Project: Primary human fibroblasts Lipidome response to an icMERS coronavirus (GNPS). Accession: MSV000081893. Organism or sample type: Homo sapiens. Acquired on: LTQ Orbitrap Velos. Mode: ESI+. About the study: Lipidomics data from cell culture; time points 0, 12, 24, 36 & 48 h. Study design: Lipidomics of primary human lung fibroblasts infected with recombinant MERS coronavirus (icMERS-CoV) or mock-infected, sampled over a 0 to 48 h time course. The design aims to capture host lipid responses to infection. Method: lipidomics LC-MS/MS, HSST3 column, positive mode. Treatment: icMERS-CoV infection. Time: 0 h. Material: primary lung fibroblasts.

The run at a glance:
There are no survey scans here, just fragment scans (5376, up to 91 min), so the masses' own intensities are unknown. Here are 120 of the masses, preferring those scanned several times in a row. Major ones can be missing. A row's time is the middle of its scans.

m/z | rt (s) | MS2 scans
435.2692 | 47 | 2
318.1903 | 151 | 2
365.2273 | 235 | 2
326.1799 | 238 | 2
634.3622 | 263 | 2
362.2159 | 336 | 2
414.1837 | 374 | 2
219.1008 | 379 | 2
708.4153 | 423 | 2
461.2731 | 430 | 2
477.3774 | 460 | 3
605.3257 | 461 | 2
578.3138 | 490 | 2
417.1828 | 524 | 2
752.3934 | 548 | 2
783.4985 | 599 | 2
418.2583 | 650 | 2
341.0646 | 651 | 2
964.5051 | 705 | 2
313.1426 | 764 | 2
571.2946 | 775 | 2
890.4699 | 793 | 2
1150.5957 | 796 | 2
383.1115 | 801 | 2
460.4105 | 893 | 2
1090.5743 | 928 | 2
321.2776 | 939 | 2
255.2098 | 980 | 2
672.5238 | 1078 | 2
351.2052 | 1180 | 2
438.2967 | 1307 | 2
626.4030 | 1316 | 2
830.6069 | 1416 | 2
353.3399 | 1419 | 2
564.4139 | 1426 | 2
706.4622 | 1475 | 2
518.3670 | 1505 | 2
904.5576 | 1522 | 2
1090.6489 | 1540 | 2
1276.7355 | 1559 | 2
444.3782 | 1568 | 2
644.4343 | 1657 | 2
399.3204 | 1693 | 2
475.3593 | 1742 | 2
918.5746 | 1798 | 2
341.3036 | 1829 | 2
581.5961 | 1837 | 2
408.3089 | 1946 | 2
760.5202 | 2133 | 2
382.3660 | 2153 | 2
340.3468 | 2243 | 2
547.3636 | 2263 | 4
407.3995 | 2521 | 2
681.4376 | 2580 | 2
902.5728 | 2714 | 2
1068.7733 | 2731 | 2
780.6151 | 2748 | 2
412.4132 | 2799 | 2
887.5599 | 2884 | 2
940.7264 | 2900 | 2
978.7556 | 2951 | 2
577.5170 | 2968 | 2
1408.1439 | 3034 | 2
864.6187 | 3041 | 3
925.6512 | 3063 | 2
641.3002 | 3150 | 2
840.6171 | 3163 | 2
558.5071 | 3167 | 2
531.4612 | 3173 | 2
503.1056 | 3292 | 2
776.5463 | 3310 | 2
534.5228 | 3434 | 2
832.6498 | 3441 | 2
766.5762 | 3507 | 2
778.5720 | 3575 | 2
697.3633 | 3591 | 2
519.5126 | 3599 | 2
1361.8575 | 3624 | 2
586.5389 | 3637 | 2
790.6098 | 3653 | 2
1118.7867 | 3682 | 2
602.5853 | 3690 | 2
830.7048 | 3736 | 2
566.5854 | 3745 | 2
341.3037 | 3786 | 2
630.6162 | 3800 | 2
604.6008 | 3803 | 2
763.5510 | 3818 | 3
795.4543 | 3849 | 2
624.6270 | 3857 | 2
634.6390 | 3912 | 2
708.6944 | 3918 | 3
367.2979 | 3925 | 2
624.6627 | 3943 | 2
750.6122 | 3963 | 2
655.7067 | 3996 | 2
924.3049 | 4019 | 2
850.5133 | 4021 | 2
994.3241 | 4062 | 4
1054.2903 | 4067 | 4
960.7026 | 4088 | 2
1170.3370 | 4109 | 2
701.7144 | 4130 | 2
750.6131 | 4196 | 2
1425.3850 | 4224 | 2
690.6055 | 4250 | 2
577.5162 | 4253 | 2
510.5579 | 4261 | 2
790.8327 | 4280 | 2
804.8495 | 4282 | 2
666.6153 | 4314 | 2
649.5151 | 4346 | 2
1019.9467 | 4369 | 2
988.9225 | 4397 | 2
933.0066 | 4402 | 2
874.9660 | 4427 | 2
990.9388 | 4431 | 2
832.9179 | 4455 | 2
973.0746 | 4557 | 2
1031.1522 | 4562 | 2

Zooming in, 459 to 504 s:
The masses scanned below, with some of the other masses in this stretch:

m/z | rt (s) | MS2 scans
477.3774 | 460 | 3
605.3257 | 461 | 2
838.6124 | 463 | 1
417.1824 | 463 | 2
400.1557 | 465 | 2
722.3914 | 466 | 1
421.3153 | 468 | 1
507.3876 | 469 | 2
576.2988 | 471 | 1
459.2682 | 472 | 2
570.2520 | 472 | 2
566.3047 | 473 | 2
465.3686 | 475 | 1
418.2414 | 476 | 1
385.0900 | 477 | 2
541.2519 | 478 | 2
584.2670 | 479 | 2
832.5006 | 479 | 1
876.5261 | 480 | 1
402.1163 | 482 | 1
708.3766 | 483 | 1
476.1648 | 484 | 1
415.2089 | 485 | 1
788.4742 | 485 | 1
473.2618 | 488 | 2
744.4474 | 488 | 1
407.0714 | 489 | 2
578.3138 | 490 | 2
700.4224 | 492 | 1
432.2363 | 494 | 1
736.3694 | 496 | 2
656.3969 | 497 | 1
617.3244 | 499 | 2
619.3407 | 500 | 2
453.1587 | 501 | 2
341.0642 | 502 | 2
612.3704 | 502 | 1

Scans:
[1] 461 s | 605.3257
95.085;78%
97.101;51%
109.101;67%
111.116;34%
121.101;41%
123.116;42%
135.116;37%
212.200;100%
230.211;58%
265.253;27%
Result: Tentative composition C28H49N2O12+. This ion alone may not settle the call.
Peak formulas, by exact mass: m/z 95.085 C7H11+ | m/z 97.101 C7H13+ | m/z 109.101 C8H13+ | m/z 111.116 C8H15+ | m/z 121.101 C9H13+ | m/z 123.116 C9H15+ | m/z 135.116 C10H15+ | m/z 212.200 C13H26NO+ | m/z 230.211 C13H28NO2+ | m/z 265.253 C18H33O+

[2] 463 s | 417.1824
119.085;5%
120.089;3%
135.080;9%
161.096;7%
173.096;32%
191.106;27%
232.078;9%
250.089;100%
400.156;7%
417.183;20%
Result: Ion C22H29N2O4S+, likely [M+NH4]+ of C22H25NO4S; structure open.
Peak formulas, by exact mass: m/z 119.085 C9H11+ | m/z 135.080 C9H11O+ | m/z 161.096 C11H13O+ | m/z 173.096 C12H13O+ | m/z 191.106 C12H15O2+ | m/z 232.078 C13H14NOS+ | m/z 250.089 C13H16NO2S+ | m/z 400.156 C22H26NO4S+ (loss of NH3) | m/z 417.183 C22H29N2O4S+ precursor

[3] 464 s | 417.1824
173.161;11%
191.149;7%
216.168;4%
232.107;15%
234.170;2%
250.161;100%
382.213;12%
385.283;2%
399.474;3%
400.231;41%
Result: Ion C22H29N2O4S+, likely [M+NH4]+ of C22H25NO4S; structure open. A better scan would help confirm this.
Peak formulas, by exact mass: m/z 250.161 C15H24NS+

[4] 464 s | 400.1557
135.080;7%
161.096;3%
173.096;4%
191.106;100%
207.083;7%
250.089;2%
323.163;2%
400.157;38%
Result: Elutes with scan 2, and together they fit one molecule, C22H25NO4S, as [M+NH4]+ there and [M+H]+ here. So this ion is probably C22H26NO4S+.
Peak formulas, by exact mass: m/z 135.080 C9H11O+ | m/z 191.106 C12H15O2+ | m/z 207.083 C12H15OS+ | m/z 400.157 C22H26NO4S+ precursor

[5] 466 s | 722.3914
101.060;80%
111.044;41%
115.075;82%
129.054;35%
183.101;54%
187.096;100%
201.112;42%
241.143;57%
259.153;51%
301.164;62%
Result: Ion C34H60NO15+, likely [M+NH4]+ of C34H56O15; structure open.
Peak formulas, by exact mass: m/z 101.060 C5H9O2+ | m/z 111.044 C6H7O2+ | m/z 115.075 C6H11O2+ | m/z 129.054 C6H9O3+ | m/z 183.101 C10H15O3+ | m/z 187.096 C9H15O4+ | m/z 201.112 C10H17O4+ | m/z 241.143 C13H21O4+ | m/z 259.153 C13H23O5+ | m/z 301.164 C15H25O6+

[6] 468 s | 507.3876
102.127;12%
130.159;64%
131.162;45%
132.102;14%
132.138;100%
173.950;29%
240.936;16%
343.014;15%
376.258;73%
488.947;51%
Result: Low-mass fragments fit 132.138 C7H18NO+, 132.102 C6H14NO2+, 130.159 C8H20N+, 102.127 C6H16N+. No formula scored well. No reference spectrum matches.

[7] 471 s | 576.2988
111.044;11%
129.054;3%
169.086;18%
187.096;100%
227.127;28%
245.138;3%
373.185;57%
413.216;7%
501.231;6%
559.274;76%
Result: Ion C27H46NO12+, likely [M+NH4]+ of C27H42O12; structure open.
Peak formulas, by exact mass: m/z 111.044 C6H7O2+ | m/z 169.086 C9H13O3+ | m/z 187.096 C9H15O4+ | m/z 227.127 C12H19O4+ | m/z 373.185 C18H29O8+ | m/z 413.216 C21H33O8+ | m/z 501.231 C24H37O11+ (loss of C3H9NO) | m/z 559.274 C27H43O12+ (loss of NH3)

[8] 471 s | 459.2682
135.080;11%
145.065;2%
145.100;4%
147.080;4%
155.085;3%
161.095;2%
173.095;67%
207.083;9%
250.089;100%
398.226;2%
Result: Tentative composition C22H39N2O8+. This ion alone may not settle the call.

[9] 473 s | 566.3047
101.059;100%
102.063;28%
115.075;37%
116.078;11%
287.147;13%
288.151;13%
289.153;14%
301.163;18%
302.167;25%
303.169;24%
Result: Tentative composition C28H44N3O9+.
Peak formulas, by exact mass: m/z 101.059 C5H9O2+ | m/z 115.075 C6H11O2+ | m/z 287.147 C14H23O6+ | m/z 288.151 C21H20O+• | m/z 289.153 C16H21N2O3+ | m/z 301.163 C15H25O6+ | m/z 302.167 C22H22O+• | m/z 303.169 C17H23N2O3+

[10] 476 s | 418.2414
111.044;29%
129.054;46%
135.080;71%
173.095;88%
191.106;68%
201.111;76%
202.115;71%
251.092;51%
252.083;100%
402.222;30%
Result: Tentative composition C20H36NO8+.
Peak formulas, by exact mass: m/z 111.044 C6H7O2+ | m/z 129.054 C6H9O3+ | m/z 135.080 C9H11O+ | m/z 173.095 C12H13O+ | m/z 191.106 C12H15O2+ | m/z 201.111 C10H17O4+

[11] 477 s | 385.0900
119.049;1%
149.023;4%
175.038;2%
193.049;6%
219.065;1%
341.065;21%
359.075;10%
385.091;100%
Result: Tentative composition C20H17O8+.
Peak formulas, by exact mass: m/z 149.023 C8H5O3+ | m/z 175.038 C10H7O3+ | m/z 193.049 C10H9O4+ | m/z 341.065 C18H13O7+ (loss of C2H4O) | m/z 359.075 C18H15O8+ (loss of C2H2) | m/z 385.091 C20H17O8+ precursor

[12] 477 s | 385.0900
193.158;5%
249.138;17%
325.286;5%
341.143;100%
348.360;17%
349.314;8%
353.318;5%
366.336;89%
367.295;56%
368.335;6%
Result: Tentative composition C20H17O8+. A better scan would help confirm this.

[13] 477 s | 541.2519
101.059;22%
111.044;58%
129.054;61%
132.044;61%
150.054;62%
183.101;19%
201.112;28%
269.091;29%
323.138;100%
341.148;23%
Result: Low-mass fragments fit 129.054 C6H9O3+, 111.044 C6H7O2+, 101.059 C5H9O2+. Candidate ion formulas, none certain: C29H37N2O8+ 0.38. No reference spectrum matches.

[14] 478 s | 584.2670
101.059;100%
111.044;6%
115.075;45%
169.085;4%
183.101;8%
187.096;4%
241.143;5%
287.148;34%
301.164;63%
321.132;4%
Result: Candidate ion formulas, none certain: C28H42NO12+ 0.72. Top candidate: [M+NH4]+ of C28H38O12. Assuming C28H42NO12+: peaks explained: 321.132 C17H21O6+, 301.164 C15H25O6+, 287.148 C14H23O6+, 241.143 C13H21O4+, 187.096 C9H15O4+, 183.101 C10H15O3+, 169.085 C9H13O3+, 115.075 C6H11O2+, 111.044 C6H7O2+, 101.059 C5H9O2+. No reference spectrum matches.

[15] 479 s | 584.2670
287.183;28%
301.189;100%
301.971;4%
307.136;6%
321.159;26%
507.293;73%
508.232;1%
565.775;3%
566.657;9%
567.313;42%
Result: Tentative composition C33H38N5O3S+.

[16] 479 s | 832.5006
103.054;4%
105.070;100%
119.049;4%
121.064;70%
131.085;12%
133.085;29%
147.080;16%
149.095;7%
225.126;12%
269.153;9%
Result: Ion C42H74NO15+, likely [M+NH4]+ of C42H70O15; structure open.
Possible structures for C42H70O15 [M+NH4]+ (probability): OCCOCCOCCOCCOCCOCCOCCOCCOCCOCCOCCOCCOCCOCCOc1ccc(CCc2ccccc2)cc1 (in silico) (13%) | CC(c1ccccc1)c1ccc(OCCOCCOCCOCCOCCOCCOCCOCCOCCOCCOCCOCCOCCOCCO)cc1 (in silico) (4%) | something else (83%)
Peak formulas, by exact mass: m/z 103.054 C8H7+ | m/z 105.070 C8H9+ | m/z 119.049 C8H7O+ | m/z 121.064 C8H9O+ | m/z 131.085 C10H11+ | m/z 133.085 C6H13O3+ | m/z 147.080 C10H11O+ | m/z 149.095 C10H13O+ | m/z 225.126 C16H17O+ | m/z 269.153 C18H21O2+

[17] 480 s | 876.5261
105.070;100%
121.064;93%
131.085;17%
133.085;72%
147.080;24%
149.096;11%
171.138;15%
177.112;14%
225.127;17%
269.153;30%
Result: Ion C44H78NO16+, likely [M+NH4]+ of C44H74O16; structure open.
Possible structures for C44H74O16 [M+NH4]+ (probability): OCCOCCOCCOCCOCCOCCOCCOCCOCCOCCOCCOCCOCCOCCOCCOc1ccc(CCc2ccccc2)cc1 (in silico) (6%) | CC(c1ccccc1)c1ccc(OCCOCCOCCOCCOCCOCCOCCOCCOCCOCCOCCOCCOCCOCCOCCO)cc1 (in silico) (4%) | something else (90%)
Peak formulas, by exact mass: m/z 105.070 C8H9+ | m/z 121.064 C8H9O+ | m/z 131.085 C10H11+ | m/z 133.085 C6H13O3+ | m/z 147.080 C10H11O+ | m/z 149.096 C10H13O+ | m/z 171.138 C10H19O2+ | m/z 177.112 C8H17O4+ | m/z 225.127 C16H17O+ | m/z 269.153 C18H21O2+

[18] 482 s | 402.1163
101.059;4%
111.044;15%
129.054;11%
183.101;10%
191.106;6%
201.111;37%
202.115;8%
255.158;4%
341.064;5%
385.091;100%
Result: Ion C20H20NO8+, likely [M+NH4]+ of C20H16O8; structure open.
Possible structures for C20H16O8 [M+NH4]+ (probability): O=C1OCCOC(=O)c2ccc(cc2)C(=O)OCCOC(=O)c2ccc1cc2 (44%) | O=C1OCCOC(=O)c2cccc(c2)C(=O)OCCOC(=O)c2cccc1c2 (16%) | something else (40%)
Peak formulas, by exact mass: m/z 111.044 C6H7O2+ | m/z 129.054 C6H9O3+ | m/z 183.101 C10H15O3+ | m/z 191.106 C12H15O2+ | m/z 341.064 C18H13O7+ (loss of C2H7NO) | m/z 385.091 C20H17O8+ (loss of NH3)

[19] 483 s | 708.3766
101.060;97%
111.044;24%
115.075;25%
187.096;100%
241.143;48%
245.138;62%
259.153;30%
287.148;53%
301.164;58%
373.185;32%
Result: Ion C33H58NO15+, likely [M+NH4]+ of C33H54O15; structure open.
Peak formulas, by exact mass: m/z 101.060 C5H9O2+ | m/z 111.044 C6H7O2+ | m/z 115.075 C6H11O2+ | m/z 187.096 C9H15O4+ | m/z 241.143 C13H21O4+ | m/z 245.138 C12H21O5+ | m/z 259.153 C13H23O5+ | m/z 287.148 C14H23O6+ | m/z 301.164 C15H25O6+ | m/z 373.185 C18H29O8+

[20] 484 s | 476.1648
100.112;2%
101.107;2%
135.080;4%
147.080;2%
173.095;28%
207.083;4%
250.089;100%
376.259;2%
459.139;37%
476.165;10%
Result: Losses from the precursor: NH3 to 459.139. Candidate ion formulas, none certain: C23H30N3O4S2+ 0.50. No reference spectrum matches.

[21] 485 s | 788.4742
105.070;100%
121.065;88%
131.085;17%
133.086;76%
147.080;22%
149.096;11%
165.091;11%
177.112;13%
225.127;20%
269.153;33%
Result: Ion C40H70NO14+, likely [M+NH4]+ of C40H66O14; structure open.
Peak formulas, by exact mass: m/z 105.070 C8H9+ | m/z 121.065 C8H9O+ | m/z 131.085 C10H11+ | m/z 133.086 C6H13O3+ | m/z 147.080 C10H11O+ | m/z 149.096 C10H13O+ | m/z 165.091 C10H13O2+ | m/z 177.112 C8H17O4+ | m/z 225.127 C16H17O+ | m/z 269.153 C18H21O2+

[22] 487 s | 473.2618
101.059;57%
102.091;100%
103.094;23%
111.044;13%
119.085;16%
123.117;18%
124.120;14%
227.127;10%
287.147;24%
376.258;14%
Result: Low-mass fragments fit 123.117 C9H15+, 119.085 C9H11+, 111.044 C6H7O2+, 102.091 C5H12NO+, 101.059 C5H9O2+. No formula scored well. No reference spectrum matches.

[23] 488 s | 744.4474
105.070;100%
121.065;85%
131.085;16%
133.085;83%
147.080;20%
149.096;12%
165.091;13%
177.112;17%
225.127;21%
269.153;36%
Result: Ion C38H66NO13+, likely [M+NH4]+ of C38H62O13; structure open.
Possible structures for C38H62O13 [M+NH4]+ (probability): OCCOCCOCCOCCOCCOCCOCCOCCOCCOCCOCCOCCOc1ccc(CCc2ccccc2)cc1 (in silico) (9%) | CC(c1ccccc1)c1ccc(OCCOCCOCCOCCOCCOCCOCCOCCOCCOCCOCCOCCO)cc1 (in silico) (4%) | OCCOCCOCCOCCOCCOCCOCCOCCOCCOCCOCCOCCOc1ccccc1CCc1ccccc1 (in silico) (3%) | something else (84%)
Peak formulas, by exact mass: m/z 105.070 C8H9+ | m/z 121.065 C8H9O+ | m/z 131.085 C10H11+ | m/z 133.085 C6H13O3+ | m/z 147.080 C10H11O+ | m/z 149.096 C10H13O+ | m/z 165.091 C10H13O2+ | m/z 177.112 C8H17O4+ | m/z 225.127 C16H17O+ | m/z 269.153 C18H21O2+

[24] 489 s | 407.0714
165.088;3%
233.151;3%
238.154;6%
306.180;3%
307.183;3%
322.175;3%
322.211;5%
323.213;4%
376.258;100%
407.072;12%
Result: Tentative composition C20H16NaO8+. This ion alone may not settle the call. Some main peaks are unassigned, so the spectrum may be mixed.

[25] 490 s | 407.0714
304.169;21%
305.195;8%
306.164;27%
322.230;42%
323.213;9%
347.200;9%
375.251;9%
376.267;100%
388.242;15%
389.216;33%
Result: Tentative composition C20H16NaO8+. This ion alone may not settle the call. Some main peaks are unassigned, so the spectrum may be mixed.

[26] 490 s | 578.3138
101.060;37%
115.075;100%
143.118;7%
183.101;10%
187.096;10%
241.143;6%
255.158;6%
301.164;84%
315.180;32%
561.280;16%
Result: Ion C27H48NO12+, likely [M+NH4]+ of C27H44O12; structure open. Likely class: Carboxylic acids and derivatives.
Peak formulas, by exact mass: m/z 101.060 C5H9O2+ | m/z 115.075 C6H11O2+ | m/z 183.101 C10H15O3+ | m/z 187.096 C9H15O4+ | m/z 241.143 C13H21O4+ | m/z 255.158 C14H23O4+ | m/z 301.164 C15H25O6+ | m/z 315.180 C16H27O6+

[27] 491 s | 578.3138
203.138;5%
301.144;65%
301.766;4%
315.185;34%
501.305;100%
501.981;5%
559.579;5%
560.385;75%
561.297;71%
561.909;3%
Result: The ion is C27H48NO12+. A better scan would help confirm this.

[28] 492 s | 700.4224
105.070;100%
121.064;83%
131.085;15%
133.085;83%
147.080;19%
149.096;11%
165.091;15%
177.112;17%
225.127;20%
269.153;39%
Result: Low-mass fragments fit 149.096 C10H13O+, 133.085 C6H13O3+, 131.085 C10H11+, 121.064 C8H9O+, 105.070 C8H9+. Possible markers: 133.085 (polyethylene glycol unit). Candidate ion formulas, none certain: C36H62NO12+ 0.30. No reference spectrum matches.

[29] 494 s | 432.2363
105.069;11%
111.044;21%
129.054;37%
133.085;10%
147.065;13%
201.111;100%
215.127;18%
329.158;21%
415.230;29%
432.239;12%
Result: Tentative composition C24H34NO6+. A better scan would help confirm this.
Peak formulas, by exact mass: m/z 105.069 C8H9+ | m/z 111.044 C6H7O2+ | m/z 129.054 C6H9O3+ | m/z 147.065 C6H11O4+ | m/z 201.111 C10H17O4+ | m/z 215.127 C11H19O4+ | m/z 432.239 C24H34NO6+ precursor

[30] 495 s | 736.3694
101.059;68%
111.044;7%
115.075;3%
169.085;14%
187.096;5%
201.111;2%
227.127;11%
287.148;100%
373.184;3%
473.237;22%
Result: Low-mass fragments fit 111.044 C6H7O2+, 101.059 C5H9O2+. Candidate ion formulas, none certain: C34H58NO16+ 0.29. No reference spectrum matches.

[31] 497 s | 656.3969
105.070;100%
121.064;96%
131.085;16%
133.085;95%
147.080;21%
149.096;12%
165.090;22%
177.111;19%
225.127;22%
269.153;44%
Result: Ion C34H58NO11+, likely [M+NH4]+ of C34H54O11; structure open.
Possible structures for C34H54O11 [M+NH4]+ (probability): CC(c1ccccc1)c1ccc(OCCOCCOCCOCCOCCOCCOCCOCCOCCOCCO)cc1 (in silico) (8%) | CC(c1ccccc1)c1ccccc1OCCOCCOCCOCCOCCOCCOCCOCCOCCOCCO (in silico) (3%) | something else (89%)
Peak formulas, by exact mass: m/z 105.070 C8H9+ | m/z 121.064 C8H9O+ | m/z 131.085 C10H11+ | m/z 133.085 C6H13O3+ | m/z 147.080 C10H11O+ | m/z 149.096 C10H13O+ | m/z 165.090 C10H13O2+ | m/z 177.111 C8H17O4+ | m/z 225.127 C16H17O+ | m/z 269.153 C18H21O2+

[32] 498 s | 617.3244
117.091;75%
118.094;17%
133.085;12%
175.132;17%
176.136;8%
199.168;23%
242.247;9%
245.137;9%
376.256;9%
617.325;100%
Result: Tentative composition C32H50NaO10+. This ion alone may not settle the call.
Peak formulas, by exact mass: m/z 117.091 C6H13O2+ | m/z 133.085 C6H13O3+ | m/z 175.132 C9H19O3+ | m/z 199.168 C12H23O2+ | m/z 245.137 C12H21O5+ | m/z 617.325 C32H50NaO10+ precursor

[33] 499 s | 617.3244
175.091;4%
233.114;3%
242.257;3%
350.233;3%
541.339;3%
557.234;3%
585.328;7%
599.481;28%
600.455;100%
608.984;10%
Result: Tentative composition C32H50NaO10+. This ion alone may not settle the call. Some main peaks are unassigned, so the spectrum may be mixed.

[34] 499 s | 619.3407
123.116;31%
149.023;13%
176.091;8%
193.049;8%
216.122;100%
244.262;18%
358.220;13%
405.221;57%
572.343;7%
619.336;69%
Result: Low-mass fragments fit 123.116 C9H15+. Candidate ion formulas, none certain: C29H51N2O12+ 0.15. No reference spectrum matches.

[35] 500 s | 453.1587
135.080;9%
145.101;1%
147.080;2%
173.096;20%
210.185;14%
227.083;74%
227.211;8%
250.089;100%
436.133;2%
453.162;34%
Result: Possibly a dimer of the ion at 227.083. Low-mass fragments fit 135.080 C9H11O+. Candidate ion formulas, none certain: C22H30ClN2O4S+ 0.11. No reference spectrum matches.

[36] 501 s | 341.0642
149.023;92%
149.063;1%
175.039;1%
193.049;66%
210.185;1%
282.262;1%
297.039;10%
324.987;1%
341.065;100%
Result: The ion is C18H13O7+.
Peak formulas, by exact mass: m/z 149.023 C8H5O3+ | m/z 193.049 C10H9O4+ | m/z 297.039 C16H9O6+ (loss of C2H4O) | m/z 341.065 C18H13O7+ precursor

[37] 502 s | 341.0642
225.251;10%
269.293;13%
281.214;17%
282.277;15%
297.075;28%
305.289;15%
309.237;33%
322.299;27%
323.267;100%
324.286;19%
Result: The ion is C18H13O7+. A better scan would help confirm this. Some main peaks are unassigned, so the spectrum may be mixed.

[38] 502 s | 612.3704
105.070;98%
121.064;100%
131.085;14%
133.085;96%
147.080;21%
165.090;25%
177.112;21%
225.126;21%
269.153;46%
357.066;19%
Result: Ion C32H54NO10+, likely [M+NH4]+ of C32H50O10; structure open.
Possible structures for C32H50O10 [M+NH4]+ (probability): CC(c1ccccc1)c1ccc(OCCOCCOCCOCCOCCOCCOCCOCCOCCO)cc1 (in silico) (9%) | OCCOCCOCCOCCOCCOCCOCCOCCOCCOc1ccccc1CCc1ccccc1 (in silico) (3%) | something else (88%)
Peak formulas, by exact mass: m/z 105.070 C8H9+ | m/z 121.064 C8H9O+ | m/z 131.085 C10H11+ | m/z 133.085 C6H13O3+ | m/z 147.080 C10H11O+ | m/z 165.090 C10H13O2+ | m/z 177.112 C8H17O4+ | m/z 225.126 C16H17O+ | m/z 269.153 C18H21O2+

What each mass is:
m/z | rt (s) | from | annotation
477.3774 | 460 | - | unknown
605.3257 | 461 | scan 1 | tentatively C28H49N2O12+
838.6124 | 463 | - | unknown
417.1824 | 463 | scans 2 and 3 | probably C22H25NO4S [M+NH4]+
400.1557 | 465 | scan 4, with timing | probably [M+H]+ of the molecule that gives 417.1824 (C22H25NO4S)
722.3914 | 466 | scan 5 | probably C34H56O15 [M+NH4]+
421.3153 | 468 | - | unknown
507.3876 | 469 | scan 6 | unknown
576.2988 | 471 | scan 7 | probably C27H42O12 [M+NH4]+
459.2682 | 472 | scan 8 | tentatively C22H39N2O8+
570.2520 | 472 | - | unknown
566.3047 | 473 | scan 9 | tentatively C28H44N3O9+
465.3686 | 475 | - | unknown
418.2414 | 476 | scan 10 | tentatively C20H36NO8+
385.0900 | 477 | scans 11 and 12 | tentatively C20H17O8+
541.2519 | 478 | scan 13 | unknown
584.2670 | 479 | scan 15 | tentatively C33H38N5O3S+
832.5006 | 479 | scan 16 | probably C42H70O15 [M+NH4]+
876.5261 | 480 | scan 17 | probably C44H74O16 [M+NH4]+
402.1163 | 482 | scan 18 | probably C20H16O8 [M+NH4]+
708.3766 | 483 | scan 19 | probably C33H54O15 [M+NH4]+
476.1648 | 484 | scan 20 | unknown
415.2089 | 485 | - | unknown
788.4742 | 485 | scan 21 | probably C40H66O14 [M+NH4]+
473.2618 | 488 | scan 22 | unknown
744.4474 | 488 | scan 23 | probably C38H62O13 [M+NH4]+
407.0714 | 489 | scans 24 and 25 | tentatively C20H16NaO8+ (the spectrum may be mixed)
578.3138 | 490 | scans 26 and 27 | probably C27H44O12 [M+NH4]+
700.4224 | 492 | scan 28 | unknown
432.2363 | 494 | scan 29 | tentatively C24H34NO6+
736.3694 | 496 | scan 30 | unknown
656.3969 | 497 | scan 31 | probably C34H54O11 [M+NH4]+
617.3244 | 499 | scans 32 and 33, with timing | probably [M+Na]+ of the molecule that gives 612.3704 (C32H50O10)
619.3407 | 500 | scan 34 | unknown
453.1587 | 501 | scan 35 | unknown
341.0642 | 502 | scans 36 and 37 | C18H13O7+
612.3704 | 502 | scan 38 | probably C32H50O10 [M+NH4]+

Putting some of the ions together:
- At 463 s, 2 masses probably come from one molecule, C22H25NO4S: 417.1824 [M+NH4]+ and 400.1557 [M+H]+.
- At 502 s, 2 masses probably come from one molecule, C32H50O10: 612.3704 [M+NH4]+ and 617.3244 [M+Na]+.